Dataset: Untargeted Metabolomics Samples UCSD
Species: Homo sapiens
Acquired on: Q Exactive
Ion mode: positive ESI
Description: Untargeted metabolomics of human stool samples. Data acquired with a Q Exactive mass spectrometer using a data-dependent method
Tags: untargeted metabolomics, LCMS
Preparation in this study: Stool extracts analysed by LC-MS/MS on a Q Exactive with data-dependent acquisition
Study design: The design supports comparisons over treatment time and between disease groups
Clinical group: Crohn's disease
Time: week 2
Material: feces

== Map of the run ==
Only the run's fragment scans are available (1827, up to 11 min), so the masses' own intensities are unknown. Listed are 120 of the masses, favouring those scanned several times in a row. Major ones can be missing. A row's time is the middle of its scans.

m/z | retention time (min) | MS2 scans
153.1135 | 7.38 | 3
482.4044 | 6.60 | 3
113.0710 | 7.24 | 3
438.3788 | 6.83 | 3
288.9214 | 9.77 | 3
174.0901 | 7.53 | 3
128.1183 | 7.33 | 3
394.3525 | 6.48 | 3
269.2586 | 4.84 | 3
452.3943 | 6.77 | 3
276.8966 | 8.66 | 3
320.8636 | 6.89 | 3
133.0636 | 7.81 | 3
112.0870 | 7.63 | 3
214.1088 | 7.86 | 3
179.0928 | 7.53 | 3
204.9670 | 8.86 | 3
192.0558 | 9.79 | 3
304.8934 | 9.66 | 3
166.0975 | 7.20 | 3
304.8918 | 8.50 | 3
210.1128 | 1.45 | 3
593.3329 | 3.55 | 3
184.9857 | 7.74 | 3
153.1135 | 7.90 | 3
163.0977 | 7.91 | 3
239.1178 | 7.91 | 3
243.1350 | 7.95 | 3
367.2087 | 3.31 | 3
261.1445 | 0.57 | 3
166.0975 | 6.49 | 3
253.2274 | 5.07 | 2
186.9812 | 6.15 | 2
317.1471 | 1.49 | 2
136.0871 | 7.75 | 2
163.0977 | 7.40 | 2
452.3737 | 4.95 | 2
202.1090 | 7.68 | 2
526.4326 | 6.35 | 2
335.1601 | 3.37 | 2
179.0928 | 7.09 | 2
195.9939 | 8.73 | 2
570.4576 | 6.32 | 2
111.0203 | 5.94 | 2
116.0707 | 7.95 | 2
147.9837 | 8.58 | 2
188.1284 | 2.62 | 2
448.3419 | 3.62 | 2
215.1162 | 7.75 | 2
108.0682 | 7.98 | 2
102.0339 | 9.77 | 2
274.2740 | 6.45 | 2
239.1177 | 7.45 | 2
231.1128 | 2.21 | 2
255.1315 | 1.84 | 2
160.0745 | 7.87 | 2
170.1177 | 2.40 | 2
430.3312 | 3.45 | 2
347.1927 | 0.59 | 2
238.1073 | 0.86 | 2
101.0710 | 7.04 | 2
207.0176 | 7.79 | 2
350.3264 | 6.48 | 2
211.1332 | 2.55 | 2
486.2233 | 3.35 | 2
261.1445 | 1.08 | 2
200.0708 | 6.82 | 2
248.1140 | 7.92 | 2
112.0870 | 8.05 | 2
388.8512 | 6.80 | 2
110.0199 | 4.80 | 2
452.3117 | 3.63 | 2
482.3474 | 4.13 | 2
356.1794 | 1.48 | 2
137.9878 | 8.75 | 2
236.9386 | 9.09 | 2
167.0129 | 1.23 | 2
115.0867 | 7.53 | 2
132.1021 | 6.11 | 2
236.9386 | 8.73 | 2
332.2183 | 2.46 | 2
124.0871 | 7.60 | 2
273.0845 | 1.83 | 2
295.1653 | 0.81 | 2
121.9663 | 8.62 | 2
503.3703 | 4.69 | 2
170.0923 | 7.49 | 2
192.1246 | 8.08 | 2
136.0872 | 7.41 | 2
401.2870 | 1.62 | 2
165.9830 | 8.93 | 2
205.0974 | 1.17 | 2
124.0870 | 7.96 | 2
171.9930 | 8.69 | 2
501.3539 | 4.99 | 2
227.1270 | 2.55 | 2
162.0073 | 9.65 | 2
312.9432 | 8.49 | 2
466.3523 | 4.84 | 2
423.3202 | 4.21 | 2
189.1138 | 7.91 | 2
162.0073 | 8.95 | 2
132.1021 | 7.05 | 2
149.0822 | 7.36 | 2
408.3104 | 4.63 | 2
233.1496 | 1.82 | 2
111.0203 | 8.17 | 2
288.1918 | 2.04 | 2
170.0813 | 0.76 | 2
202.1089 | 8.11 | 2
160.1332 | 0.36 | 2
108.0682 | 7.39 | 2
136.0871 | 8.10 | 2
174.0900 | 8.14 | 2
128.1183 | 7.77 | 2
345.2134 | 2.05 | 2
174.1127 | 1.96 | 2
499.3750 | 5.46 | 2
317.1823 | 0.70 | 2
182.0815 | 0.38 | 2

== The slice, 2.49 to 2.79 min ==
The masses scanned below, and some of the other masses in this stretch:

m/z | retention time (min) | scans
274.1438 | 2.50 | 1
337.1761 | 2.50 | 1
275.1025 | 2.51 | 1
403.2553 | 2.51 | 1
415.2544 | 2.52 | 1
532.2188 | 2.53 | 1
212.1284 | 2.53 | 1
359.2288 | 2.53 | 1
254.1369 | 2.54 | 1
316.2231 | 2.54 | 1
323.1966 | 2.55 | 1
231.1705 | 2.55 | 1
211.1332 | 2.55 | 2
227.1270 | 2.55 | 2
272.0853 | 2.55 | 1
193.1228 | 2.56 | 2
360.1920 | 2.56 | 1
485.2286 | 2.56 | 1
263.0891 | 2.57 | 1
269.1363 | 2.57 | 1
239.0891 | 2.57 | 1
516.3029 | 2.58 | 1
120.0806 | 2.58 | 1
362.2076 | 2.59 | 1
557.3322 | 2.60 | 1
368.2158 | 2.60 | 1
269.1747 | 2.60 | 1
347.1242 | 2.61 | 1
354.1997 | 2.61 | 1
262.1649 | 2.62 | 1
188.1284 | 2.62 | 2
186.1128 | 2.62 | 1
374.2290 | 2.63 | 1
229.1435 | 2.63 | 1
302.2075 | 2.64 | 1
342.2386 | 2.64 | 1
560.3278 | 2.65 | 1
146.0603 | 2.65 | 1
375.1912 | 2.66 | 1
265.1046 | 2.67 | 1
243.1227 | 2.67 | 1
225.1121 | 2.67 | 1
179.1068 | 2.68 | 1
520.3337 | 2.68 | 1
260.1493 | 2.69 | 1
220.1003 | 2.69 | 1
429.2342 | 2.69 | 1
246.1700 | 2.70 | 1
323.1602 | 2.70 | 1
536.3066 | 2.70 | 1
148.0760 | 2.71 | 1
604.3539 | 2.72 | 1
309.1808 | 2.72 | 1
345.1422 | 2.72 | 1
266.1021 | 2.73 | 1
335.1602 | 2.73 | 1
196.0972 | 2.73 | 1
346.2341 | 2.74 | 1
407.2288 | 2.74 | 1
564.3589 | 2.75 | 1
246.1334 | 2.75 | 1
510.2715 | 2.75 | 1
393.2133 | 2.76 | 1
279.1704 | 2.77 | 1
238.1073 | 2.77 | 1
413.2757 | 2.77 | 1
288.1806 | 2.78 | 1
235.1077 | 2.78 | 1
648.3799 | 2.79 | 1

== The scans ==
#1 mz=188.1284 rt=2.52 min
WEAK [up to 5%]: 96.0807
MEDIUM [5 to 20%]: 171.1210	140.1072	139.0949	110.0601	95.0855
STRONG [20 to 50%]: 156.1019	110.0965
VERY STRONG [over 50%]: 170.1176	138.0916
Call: C9H18NO3+; most likely C9H17NO3 as [M+H]+. No structure assigned.

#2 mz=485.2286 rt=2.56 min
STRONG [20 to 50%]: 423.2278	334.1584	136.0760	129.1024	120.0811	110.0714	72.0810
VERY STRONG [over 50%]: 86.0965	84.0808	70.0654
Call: Ranked ion formulas (unconfirmed): C26H33N2O7+, score 0.68. If C26H33N2O7+: fragment formulas: 86.0965 C5H12N+, 70.0654 C4H8N+.

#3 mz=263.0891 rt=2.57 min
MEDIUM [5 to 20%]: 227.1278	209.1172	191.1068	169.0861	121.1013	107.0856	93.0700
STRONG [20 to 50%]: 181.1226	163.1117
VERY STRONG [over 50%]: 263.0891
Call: By mass alone: 163.1117 C11H15O+, 121.1013 C9H13+, 107.0856 C8H11+, 93.0700 C7H9+.

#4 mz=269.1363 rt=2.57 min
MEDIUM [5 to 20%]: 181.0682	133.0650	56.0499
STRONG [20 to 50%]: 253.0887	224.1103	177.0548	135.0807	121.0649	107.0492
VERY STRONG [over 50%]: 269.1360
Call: By mass alone: 56.0499 C3H6N+.

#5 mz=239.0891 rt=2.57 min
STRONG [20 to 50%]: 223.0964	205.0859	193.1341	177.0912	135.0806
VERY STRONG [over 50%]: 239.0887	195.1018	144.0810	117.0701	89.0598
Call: Best ion formula, uncertain: C10H16NaO5+. This ion alone may not settle the call.

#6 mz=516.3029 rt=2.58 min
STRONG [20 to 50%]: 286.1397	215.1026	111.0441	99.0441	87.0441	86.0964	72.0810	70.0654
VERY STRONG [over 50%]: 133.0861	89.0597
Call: Best ion formula, uncertain: C22H46NO12+.

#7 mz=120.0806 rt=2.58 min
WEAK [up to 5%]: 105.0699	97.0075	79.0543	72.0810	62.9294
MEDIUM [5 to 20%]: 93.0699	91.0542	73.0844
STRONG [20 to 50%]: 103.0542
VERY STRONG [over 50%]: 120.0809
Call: Best ion formula, uncertain: C8H10N+. This scan alone may not settle the call.

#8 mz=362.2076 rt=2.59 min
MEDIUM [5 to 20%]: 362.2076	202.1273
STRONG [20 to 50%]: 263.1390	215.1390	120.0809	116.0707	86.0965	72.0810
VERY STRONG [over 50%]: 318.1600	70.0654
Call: C19H28N3O4+; most likely C19H27N3O4 as [M+H]+. No structure assigned.
Ranked candidates for C19H27N3O4 [M+H]+: Pro-Phe-Val, CC(C)C(NC(=O)C(Cc1ccccc1)NC(=O)C1CCCN1)C(=O)O (0.09); Phe-Pro-Val, CC(C)C(NC(=O)C1CCCN1C(=O)C(N)Cc1ccccc1)C(=O)O (0.03); none of these (0.88)

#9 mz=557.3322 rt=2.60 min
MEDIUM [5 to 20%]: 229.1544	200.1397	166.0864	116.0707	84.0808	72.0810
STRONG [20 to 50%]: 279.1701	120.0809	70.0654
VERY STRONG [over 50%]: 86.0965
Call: Fragments: 279.1701 C15H23N2O3+, 120.0809 C8H10N+, 86.0965 C5H12N+, 70.0654 C4H8N+. Best ion formula, uncertain: C30H45N4O6+.

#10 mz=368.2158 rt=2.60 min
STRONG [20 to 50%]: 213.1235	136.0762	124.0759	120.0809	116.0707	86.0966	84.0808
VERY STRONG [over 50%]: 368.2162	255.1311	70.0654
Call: Best ion formula, uncertain: C16H31N3NaO5+. This scan alone may not settle the call.

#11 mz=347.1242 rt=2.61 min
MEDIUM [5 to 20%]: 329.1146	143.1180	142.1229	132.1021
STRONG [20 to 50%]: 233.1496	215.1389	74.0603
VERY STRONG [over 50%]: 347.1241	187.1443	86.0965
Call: Best ion formula, uncertain: C17H19N2O6+. This scan alone may not settle the call.

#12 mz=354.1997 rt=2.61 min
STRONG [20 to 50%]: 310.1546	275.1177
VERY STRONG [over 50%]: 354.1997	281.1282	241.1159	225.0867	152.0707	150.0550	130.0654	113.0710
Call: Tentatively Ser-Ile-Leu, CCC(C)C(NC(=O)C(N)CO)C(=O)NC(CC(C)C)C(=O)O or a related isomer (C15H29N3O5, [M+Na]+). Class: Carboxylic acids and derivatives. This ion alone may not settle the call.

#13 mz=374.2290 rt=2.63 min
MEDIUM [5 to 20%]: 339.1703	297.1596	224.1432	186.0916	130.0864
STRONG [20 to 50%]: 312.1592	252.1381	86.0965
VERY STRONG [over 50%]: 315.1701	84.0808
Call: C17H32N3O6+; most likely C17H31N3O6 as [M+H]+. No structure assigned.

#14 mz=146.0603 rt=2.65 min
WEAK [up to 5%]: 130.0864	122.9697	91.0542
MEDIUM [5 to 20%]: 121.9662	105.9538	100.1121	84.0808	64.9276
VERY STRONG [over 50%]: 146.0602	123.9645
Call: Best ion formula, uncertain: C9H8NO+.

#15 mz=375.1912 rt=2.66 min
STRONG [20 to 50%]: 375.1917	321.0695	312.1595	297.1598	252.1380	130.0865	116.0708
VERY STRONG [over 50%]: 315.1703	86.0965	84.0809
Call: C20H27N2O5+; most likely C20H26N2O5 as [M+H]+. No structure assigned. This scan alone may not settle the call.

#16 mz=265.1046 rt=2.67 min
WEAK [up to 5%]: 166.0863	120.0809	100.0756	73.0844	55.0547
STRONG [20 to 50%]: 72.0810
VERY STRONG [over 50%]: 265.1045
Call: By mass alone: 120.0809 C8H10N+, 72.0810 C4H10N+, 55.0547 C4H7+.

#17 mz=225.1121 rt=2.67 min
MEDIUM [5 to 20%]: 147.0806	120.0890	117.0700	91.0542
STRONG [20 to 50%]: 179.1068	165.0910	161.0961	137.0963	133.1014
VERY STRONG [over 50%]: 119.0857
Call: Fragment formulas: 179.1068 C11H15O2+, 165.0910 C10H13O2+, 161.0961 C11H13O+, 119.0857 C9H11+. Ion formula C12H17O4+; adduct and structure open.

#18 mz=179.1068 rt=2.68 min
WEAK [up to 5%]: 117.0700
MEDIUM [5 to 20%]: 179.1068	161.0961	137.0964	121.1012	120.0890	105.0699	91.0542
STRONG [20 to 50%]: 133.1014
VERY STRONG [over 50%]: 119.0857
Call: C11H15O2+; most likely C11H14O2 as [M+H]+. No structure assigned.

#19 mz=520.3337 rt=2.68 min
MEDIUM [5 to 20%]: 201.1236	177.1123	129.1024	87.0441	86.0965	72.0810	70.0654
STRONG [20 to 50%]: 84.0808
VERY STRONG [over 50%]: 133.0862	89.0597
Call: Peaks explained: 133.0862 C6H13O3+, 89.0597 C4H9O2+. Best ion formula, uncertain: C22H50NO12+. Class: Organooxygen compounds.

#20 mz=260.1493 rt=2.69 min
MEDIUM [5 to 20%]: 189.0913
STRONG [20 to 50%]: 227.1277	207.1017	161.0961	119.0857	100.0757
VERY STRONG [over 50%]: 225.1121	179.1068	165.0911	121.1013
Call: Ion formula C12H22NO5+; adduct and structure open.

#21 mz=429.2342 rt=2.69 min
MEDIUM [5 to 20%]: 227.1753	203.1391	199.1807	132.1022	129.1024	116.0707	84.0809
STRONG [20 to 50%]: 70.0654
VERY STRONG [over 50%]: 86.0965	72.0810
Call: Best ion formula, uncertain: C19H33N4O7+.

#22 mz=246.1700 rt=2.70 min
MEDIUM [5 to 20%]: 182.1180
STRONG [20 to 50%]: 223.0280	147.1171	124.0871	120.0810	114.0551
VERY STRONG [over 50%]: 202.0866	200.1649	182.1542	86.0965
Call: Ion formula C12H24NO4+; adduct and structure open.

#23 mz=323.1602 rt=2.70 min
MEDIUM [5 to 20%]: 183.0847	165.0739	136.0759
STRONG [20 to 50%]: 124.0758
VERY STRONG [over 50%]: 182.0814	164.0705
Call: Best ion formula, uncertain: C16H23N2O5+.

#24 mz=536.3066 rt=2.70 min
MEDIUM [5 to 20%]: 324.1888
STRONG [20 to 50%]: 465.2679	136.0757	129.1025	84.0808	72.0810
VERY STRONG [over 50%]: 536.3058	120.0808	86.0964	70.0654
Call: C26H42N5O7+; most likely C26H41N5O7 as [M+H]+. No structure assigned. This scan alone may not settle the call.

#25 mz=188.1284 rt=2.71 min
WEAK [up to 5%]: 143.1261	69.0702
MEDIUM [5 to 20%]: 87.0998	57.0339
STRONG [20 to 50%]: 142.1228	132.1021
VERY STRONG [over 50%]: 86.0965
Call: C9H18NO3+; most likely C9H17NO3 as [M+H]+. No structure assigned.
Ranked candidates for C9H17NO3 [M+H]+: 4-methyl-2-(propanoylamino)pentanoic acid, CCC(=O)NC(CC(C)C)C(=O)O (0.22); none of these (0.78)

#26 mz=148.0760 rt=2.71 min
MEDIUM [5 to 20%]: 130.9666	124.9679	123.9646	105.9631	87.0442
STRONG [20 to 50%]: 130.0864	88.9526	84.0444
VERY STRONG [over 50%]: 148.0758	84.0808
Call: Best ion formula, uncertain: C9H10NO+. May be an in-source fragment.

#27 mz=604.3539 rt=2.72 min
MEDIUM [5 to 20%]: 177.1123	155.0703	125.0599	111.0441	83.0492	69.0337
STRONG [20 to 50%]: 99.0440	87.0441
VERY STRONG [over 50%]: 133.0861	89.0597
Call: C26H54NO14+; most likely C26H50O14 as [M+NH4]+. No structure assigned.

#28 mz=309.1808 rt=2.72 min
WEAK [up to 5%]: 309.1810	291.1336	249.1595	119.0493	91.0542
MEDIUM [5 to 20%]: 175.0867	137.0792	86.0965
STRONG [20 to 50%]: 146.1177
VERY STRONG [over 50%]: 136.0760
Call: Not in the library, but it fragments like H-Tyr-Leu-OH (CC(C)CC(NC(=O)C(N)Cc1ccc(O)cc1)C(=O)O) offset by +14.0157 = +CH2. So [M+H]+ of C16H24N2O4. Reads as one more CH2 (methylated form or homolog).

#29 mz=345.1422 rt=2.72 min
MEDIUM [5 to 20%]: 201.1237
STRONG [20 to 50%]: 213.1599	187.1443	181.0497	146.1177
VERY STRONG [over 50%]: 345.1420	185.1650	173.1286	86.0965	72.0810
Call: Best ion formula, uncertain: C16H22N2NaO5+. This ion alone may not settle the call.

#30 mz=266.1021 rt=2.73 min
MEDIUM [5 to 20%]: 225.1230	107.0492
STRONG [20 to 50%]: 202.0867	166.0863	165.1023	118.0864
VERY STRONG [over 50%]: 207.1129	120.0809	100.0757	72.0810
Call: C13H16NO5+; most likely C13H15NO5 as [M+H]+. No structure assigned.
Ranked candidates for C13H15NO5 [M+H]+: N-succinyl-phenylalanine, O=C(O)CCC(=O)NC(Cc1ccccc1)C(=O)O (0.39); CC(C(=O)O)C(=O)NC(Cc1ccccc1)C(=O)O (0.27); none of these (0.34)

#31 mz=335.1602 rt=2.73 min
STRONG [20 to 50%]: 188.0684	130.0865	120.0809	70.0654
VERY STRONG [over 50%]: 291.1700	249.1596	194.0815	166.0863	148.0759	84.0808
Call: C17H23N2O5+; most likely C17H22N2O5 as [M+H]+. No structure assigned. This scan alone may not settle the call.

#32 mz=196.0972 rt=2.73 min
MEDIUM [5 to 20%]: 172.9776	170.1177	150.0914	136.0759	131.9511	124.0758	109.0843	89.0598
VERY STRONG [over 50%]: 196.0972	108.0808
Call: C10H14NO3+; most likely C10H13NO3 as [M+H]+. No structure assigned.

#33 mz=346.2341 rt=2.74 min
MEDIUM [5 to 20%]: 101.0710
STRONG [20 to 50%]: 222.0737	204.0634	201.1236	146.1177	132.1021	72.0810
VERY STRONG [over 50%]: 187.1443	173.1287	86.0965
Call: C16H32N3O5+; most likely C16H31N3O5 as [M+H]+. No structure assigned. This scan alone may not settle the call.

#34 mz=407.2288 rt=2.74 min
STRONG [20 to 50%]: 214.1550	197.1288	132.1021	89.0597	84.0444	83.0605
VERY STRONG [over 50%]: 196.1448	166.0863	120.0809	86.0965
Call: Tentatively Gln-Leu-Phe, CC(C)CC(NC(=O)C(N)CCC(N)=O)C(=O)NC(Cc1ccccc1)C(=O)O or a related isomer (C20H30N4O5, [M+H]+).
Ranked candidates for C20H30N4O5 [M+H]+: Gln-Leu-Phe, CC(C)CC(NC(=O)C(N)CCC(N)=O)C(=O)NC(Cc1ccccc1)C(=O)O (0.21); Gln-Ile-Phe, CCC(C)C(NC(=O)C(N)CCC(N)=O)C(=O)NC(Cc1ccccc1)C(=O)O (0.07); none of these (0.72)

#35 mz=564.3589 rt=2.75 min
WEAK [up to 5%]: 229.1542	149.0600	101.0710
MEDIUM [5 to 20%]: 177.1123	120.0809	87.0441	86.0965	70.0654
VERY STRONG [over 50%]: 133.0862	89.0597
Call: Fragment formulas: 133.0862 C6H13O3+, 89.0597 C4H9O2+. Ion formula C24H54NO13+; adduct and structure open.

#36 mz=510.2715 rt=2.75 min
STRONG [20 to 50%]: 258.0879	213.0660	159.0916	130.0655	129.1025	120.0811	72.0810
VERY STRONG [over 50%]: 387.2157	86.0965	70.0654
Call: Ranked ion formulas (unconfirmed): C27H36N5O5+, score 0.14. By mass alone: 130.0655 C9H8N+, 120.0811 C8H10N+, 86.0965 C5H12N+, 72.0810 C4H10N+, 70.0654 C4H8N+. Often a marker: 130.0655 (indole methylene), 120.0811 (phenylalanine immonium), 86.0965 (leucine or isoleucine immonium); isomers are possible.

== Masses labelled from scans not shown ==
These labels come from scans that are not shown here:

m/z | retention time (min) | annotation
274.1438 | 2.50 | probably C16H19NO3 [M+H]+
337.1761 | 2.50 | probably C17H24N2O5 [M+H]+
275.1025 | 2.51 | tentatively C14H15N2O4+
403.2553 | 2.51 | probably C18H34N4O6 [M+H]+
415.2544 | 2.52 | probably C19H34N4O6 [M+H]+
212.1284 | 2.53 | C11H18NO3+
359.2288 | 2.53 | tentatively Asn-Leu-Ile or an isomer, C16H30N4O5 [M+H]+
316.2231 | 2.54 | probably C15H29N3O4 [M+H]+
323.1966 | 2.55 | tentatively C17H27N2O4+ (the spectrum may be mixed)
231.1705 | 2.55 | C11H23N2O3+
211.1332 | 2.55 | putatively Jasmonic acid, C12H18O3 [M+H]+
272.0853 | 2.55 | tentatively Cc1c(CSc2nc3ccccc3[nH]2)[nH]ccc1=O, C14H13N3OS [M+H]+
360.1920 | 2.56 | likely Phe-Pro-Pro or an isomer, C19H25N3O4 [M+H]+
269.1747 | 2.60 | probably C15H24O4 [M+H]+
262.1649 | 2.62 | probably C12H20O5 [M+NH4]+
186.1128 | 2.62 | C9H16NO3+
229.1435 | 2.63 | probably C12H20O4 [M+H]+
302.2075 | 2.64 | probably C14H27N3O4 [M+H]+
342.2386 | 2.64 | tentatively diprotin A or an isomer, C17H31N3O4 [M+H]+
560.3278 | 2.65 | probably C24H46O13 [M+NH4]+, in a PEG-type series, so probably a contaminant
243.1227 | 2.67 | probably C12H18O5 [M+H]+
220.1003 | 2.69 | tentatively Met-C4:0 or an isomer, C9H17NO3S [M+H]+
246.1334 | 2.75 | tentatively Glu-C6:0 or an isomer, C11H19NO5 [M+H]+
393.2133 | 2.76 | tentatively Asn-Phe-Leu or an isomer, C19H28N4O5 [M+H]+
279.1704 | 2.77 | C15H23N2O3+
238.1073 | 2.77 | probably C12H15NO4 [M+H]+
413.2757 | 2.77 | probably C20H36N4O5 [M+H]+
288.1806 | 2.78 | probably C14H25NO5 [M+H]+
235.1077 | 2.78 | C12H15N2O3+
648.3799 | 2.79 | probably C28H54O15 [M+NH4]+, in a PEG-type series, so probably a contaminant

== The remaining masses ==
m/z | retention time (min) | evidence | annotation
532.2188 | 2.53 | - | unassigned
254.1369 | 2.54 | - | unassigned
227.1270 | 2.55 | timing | probably [M+H-H2O]+ of the molecule that gives 262.1649 (C12H20O5)
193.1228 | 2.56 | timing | probably [M+H-H2O]+ of the molecule that gives 211.1332 (putatively Jasmonic acid)
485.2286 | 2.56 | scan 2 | unassigned
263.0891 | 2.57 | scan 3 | unassigned
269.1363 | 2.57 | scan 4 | unassigned
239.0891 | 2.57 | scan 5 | tentatively C10H16NaO5+
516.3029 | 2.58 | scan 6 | tentatively C22H46NO12+, in a PEG-type series, so probably a contaminant
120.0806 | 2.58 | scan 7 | tentatively C8H10N+
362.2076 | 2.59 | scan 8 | probably C19H27N3O4 [M+H]+
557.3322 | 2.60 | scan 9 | tentatively C30H45N4O6+
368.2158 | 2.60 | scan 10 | tentatively C16H31N3NaO5+
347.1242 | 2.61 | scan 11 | tentatively C17H19N2O6+
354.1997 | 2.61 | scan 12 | tentatively Ser-Ile-Leu or an isomer, C15H29N3O5 [M+Na]+
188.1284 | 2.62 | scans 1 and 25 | probably C9H17NO3 [M+H]+
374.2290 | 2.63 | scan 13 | probably C17H31N3O6 [M+H]+
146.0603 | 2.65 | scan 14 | tentatively C9H8NO+
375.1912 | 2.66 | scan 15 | probably C20H26N2O5 [M+H]+
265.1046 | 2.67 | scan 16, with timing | probably [M+Na]+ of the molecule that gives 243.1227 (C12H18O5)
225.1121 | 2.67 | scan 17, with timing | probably [M+H-H2O]+ of the molecule that gives 243.1227 (C12H18O5)
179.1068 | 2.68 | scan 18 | probably C11H14O2 [M+H]+
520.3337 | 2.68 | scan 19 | tentatively C22H50NO12+
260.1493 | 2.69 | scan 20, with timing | probably [M+NH4]+ of the molecule that gives 243.1227 (C12H18O5)
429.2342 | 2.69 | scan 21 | tentatively C19H33N4O7+
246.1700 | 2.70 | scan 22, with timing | probably [M+NH4]+ of the molecule that gives 229.1435 (C12H20O4)
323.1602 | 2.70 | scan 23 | tentatively C16H23N2O5+
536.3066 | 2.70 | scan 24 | probably C26H41N5O7 [M+H]+
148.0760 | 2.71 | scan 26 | tentatively C9H10NO+
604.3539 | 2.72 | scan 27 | probably C26H50O14 [M+NH4]+, in a PEG-type series, so probably a contaminant
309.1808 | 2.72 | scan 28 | probably C16H24N2O4 [M+H]+
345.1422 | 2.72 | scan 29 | tentatively C16H22N2NaO5+
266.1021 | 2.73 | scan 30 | probably C13H15NO5 [M+H]+
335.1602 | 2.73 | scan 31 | probably C17H22N2O5 [M+H]+
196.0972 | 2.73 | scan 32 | probably C10H13NO3 [M+H]+
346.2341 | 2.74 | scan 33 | probably C16H31N3O5 [M+H]+
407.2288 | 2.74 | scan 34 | tentatively Gln-Leu-Phe or an isomer, C20H30N4O5 [M+H]+
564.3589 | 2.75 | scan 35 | C24H54NO13+
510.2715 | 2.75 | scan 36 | unassigned

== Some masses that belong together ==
- At 2.55 min, 2 masses probably come from one molecule, putatively Jasmonic acid (C12H18O3): 211.1332 [M+H]+ and 193.1228 [M+H-H2O]+.
- At 2.62 min, 2 masses probably come from one molecule, C12H20O5: 262.1649 [M+NH4]+ and 227.1270 [M+H-H2O]+.
- At 2.63 min, 2 masses probably come from one molecule, C12H20O4: 229.1435 [M+H]+ and 246.1700 [M+NH4]+.
- At 2.67 min, 4 masses probably come from one molecule, C12H18O5: 243.1227 [M+H]+, 265.1046 [M+Na]+, 260.1493 [M+NH4]+ and 225.1121 [M+H-H2O]+.